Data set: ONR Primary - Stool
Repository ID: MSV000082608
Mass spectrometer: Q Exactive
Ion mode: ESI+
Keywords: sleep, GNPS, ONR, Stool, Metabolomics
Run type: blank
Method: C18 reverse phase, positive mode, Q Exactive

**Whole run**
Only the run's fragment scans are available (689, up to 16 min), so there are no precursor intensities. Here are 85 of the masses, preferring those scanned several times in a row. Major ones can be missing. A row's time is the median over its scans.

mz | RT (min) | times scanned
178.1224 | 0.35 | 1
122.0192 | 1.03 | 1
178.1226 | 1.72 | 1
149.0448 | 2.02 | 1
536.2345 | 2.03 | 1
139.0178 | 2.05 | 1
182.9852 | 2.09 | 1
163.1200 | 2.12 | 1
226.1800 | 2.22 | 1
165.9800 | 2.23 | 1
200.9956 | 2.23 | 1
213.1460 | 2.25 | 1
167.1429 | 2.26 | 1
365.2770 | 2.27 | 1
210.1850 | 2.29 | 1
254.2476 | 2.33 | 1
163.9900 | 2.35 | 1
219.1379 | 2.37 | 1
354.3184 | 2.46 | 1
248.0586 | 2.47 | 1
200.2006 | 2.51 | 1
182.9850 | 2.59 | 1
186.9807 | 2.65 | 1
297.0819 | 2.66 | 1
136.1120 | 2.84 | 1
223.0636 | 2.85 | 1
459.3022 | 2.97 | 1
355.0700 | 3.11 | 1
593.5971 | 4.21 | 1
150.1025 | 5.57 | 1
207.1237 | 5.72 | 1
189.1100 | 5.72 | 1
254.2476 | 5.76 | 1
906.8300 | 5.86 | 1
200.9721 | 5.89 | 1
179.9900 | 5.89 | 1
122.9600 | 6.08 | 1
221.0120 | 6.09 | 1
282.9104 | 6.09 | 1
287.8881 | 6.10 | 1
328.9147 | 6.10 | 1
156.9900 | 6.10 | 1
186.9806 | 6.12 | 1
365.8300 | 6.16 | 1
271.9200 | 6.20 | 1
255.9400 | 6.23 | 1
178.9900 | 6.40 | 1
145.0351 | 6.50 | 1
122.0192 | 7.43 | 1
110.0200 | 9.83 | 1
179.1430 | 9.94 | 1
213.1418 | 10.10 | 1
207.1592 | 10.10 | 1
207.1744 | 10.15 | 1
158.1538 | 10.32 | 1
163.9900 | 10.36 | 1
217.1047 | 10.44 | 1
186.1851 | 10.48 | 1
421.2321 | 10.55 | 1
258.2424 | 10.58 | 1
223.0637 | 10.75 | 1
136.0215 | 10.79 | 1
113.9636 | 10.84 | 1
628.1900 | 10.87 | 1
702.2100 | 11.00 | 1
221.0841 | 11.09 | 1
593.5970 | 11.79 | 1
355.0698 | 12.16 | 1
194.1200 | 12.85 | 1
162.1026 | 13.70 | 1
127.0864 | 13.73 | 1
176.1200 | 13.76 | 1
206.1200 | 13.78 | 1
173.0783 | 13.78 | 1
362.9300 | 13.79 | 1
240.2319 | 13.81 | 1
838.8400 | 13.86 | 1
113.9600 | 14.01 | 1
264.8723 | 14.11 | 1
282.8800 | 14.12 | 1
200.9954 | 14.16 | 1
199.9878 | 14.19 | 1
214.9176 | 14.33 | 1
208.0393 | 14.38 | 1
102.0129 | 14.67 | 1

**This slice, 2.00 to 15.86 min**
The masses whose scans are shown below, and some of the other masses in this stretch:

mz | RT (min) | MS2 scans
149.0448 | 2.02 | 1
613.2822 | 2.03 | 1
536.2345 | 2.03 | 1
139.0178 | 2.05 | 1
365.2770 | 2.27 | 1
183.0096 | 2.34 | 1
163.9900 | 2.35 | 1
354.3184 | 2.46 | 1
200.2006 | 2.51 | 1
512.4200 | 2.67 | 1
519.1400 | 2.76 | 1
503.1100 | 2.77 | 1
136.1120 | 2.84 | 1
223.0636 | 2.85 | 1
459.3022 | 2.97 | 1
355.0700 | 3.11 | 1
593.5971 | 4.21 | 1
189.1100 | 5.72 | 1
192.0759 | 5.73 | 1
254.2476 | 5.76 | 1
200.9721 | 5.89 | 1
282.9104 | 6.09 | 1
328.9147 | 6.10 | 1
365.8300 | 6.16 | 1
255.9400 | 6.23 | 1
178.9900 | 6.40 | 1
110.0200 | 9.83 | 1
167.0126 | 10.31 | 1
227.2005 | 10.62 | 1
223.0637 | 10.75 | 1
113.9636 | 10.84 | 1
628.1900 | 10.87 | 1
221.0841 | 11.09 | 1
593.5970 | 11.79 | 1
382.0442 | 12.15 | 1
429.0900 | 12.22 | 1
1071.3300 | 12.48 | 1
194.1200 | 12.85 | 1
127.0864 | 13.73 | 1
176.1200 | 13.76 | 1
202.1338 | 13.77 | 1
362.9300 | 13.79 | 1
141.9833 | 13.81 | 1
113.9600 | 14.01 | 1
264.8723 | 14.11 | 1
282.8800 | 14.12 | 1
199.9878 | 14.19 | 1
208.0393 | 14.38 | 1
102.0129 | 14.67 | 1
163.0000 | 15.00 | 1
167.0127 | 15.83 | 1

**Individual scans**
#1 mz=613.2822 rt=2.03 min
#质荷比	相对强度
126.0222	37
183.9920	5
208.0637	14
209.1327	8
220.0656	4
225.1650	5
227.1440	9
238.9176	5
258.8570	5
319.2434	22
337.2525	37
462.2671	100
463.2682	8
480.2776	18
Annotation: The ion is C26H49N2O10S2+.

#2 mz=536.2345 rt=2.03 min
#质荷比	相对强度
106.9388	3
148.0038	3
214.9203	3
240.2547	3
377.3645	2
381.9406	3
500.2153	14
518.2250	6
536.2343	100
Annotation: Ion formula probably C24H34N5O9+. Confidence 0.63.
Candidates for C24H33N5O9 [M+H]+, with the chance of each: 34% Cc1cc2nc3c(=O)[nH]c(=O)nc-3n(CCCCCCC(=O)O)c2cc1NCC(O)C(O)C(O)C(O)CO; 66% other
Assigned peaks: m/z 500.2153 C24H30N5O7+ (2 H2O lost); m/z 518.2250 C24H32N5O8+ (H2O lost); m/z 536.2343 precursor

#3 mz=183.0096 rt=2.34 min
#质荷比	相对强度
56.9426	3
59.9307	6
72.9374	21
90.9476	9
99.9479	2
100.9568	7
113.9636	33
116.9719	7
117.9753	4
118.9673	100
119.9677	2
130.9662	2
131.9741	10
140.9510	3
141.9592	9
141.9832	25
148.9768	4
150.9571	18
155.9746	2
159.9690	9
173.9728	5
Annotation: Reads as inorganic or metal-containing ion. Confidence 0.80.

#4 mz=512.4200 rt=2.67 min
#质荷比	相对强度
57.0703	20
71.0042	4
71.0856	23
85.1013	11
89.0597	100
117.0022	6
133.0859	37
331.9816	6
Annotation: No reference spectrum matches. No confident formula.

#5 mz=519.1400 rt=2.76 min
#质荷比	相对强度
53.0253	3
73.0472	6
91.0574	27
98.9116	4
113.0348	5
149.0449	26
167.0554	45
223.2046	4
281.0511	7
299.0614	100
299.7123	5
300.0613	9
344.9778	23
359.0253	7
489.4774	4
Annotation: Reads as siloxane background ion. Confidence 0.95.

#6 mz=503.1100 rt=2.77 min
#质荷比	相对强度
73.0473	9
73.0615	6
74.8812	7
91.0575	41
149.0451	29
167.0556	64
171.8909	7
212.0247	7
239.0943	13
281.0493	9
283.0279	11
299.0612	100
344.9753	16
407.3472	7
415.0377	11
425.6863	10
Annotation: Reads as siloxane background ion. Confidence 0.95.

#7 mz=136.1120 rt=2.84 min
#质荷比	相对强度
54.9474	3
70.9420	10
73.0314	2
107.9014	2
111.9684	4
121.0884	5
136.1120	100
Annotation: The ion is C9H14N+.

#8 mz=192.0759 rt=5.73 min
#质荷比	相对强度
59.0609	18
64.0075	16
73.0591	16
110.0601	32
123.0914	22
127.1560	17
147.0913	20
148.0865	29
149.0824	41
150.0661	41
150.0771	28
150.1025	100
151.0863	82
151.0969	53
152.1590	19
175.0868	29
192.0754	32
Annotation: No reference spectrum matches. No confident formula. Precursor loses C2H2O to 150.0661, CO2 to 148.0865.

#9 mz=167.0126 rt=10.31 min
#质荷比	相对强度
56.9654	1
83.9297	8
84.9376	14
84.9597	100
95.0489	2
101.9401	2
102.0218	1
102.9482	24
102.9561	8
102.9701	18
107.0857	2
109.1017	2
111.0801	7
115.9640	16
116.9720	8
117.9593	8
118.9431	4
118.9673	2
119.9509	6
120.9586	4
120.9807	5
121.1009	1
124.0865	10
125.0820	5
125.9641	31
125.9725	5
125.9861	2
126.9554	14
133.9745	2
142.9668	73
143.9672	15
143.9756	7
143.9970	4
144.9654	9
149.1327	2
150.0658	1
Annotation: Reads as inorganic or metal-containing ion. Confidence 0.80.

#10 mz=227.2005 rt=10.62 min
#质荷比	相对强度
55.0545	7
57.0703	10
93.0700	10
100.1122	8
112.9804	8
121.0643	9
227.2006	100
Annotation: Likely formula C14H26O2 ([M+H]+, ion C14H27O2+). Confidence 0.74.
Candidates for C14H26O2 [M+H]+, with the chance of each: 44% 1,1-Diethoxy-3,7-dimethyl-2,6-octadiene, CCOC(C=C(C)CCC=C(C)C)OCC; 5% 4-(1-butoxypropan-2-yl)-1-methyl-7-oxabicyclo[4.1.0]heptane, CCCCOCC(C)C1CCC2(C)OC2C1; 51% other
Assigned peaks: m/z 55.0545 C4H7+ (C10H20O2 lost); m/z 57.0703 C4H9+ (C10H18O2 lost); m/z 93.0700 C7H9+; m/z 227.2006 precursor

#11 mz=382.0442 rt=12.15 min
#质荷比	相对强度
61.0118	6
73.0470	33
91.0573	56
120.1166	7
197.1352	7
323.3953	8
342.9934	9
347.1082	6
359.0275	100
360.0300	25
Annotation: Reads as siloxane background ion. Confidence 0.95.

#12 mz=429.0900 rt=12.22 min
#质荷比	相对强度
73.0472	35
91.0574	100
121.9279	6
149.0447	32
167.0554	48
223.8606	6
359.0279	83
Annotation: Reads as siloxane background ion. Confidence 0.95.

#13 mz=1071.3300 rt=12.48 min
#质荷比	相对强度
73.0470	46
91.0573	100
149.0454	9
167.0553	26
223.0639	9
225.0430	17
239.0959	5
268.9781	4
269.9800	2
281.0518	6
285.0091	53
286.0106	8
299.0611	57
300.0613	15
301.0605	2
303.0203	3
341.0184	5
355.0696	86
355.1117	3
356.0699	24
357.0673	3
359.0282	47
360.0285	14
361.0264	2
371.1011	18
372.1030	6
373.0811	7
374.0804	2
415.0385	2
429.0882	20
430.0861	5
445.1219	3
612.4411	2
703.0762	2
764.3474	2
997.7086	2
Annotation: Reads as siloxane background ion. Confidence 0.95.

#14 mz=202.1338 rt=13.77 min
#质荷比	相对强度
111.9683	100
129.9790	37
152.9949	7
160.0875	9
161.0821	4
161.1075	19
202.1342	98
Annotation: Ion formula probably C12H16N3+. A better scan would help confirm this.

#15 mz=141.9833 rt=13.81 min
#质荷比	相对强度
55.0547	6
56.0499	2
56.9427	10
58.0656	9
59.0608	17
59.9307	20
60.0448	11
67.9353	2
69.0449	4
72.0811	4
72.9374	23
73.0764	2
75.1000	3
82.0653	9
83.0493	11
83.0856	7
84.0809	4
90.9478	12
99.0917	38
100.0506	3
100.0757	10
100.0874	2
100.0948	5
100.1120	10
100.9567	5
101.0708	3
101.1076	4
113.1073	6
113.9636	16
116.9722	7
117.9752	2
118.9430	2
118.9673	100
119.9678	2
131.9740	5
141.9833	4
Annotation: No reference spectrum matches. No confident formula.

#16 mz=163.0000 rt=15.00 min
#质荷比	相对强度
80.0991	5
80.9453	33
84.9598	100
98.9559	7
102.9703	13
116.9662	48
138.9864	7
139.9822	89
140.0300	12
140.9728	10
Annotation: Reads as inorganic or metal-containing ion. Confidence 0.80.

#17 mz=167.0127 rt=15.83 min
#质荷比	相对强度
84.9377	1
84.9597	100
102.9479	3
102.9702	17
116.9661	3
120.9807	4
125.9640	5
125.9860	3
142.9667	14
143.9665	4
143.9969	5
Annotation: Reads as inorganic or metal-containing ion. Confidence 0.80.

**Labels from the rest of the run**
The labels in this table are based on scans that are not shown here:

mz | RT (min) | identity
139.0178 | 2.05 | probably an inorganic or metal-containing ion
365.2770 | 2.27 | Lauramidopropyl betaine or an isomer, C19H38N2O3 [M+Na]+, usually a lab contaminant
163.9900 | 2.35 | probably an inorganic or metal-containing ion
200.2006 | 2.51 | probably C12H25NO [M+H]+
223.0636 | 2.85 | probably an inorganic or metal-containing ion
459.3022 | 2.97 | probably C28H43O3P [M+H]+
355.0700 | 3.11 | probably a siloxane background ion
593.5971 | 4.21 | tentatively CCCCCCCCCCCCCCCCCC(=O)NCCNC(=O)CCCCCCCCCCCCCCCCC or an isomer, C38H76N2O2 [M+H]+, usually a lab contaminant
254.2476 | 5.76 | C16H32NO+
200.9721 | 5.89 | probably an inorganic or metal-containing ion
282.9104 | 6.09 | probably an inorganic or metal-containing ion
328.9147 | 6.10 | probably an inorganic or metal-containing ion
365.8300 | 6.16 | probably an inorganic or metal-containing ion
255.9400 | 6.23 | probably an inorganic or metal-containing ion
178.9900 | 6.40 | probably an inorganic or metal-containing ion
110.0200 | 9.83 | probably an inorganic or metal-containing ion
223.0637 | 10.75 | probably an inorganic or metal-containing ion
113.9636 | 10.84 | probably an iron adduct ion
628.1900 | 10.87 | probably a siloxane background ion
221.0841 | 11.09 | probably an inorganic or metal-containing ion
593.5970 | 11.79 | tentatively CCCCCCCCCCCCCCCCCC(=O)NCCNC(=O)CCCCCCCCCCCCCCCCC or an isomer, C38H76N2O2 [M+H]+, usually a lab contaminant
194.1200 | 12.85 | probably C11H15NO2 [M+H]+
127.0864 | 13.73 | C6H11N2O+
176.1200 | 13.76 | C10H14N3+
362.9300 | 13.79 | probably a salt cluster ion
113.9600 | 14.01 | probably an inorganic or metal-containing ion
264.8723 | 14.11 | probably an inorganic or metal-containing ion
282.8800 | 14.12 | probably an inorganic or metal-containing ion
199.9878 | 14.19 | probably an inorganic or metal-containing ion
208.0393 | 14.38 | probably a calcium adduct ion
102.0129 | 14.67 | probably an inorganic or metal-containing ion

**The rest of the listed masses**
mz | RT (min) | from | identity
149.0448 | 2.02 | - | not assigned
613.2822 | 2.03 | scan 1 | probably C26H49N2O10S2+
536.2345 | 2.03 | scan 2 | tentatively C24H34N5O9+
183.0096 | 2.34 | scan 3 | probably an inorganic or metal-containing ion
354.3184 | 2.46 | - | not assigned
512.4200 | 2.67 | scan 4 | not assigned
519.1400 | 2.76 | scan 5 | probably a siloxane background ion
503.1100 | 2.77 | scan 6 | probably a siloxane background ion
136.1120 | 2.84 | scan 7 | probably C9H14N+
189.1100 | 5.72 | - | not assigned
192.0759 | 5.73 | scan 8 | not assigned
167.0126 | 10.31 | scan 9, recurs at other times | probably an inorganic or metal-containing ion (perhaps background, or a peak's tail)
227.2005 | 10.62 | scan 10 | probably C14H26O2 [M+H]+
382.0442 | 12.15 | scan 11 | probably a siloxane background ion
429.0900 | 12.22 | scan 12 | probably a siloxane background ion
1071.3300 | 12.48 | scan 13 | probably a siloxane background ion
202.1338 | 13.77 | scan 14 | tentatively C12H16N3+
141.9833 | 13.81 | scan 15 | not assigned
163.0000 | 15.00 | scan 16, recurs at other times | probably an inorganic or metal-containing ion (perhaps background, or a peak's tail)
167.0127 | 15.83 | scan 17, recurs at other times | probably an inorganic or metal-containing ion (perhaps background, or a peak's tail)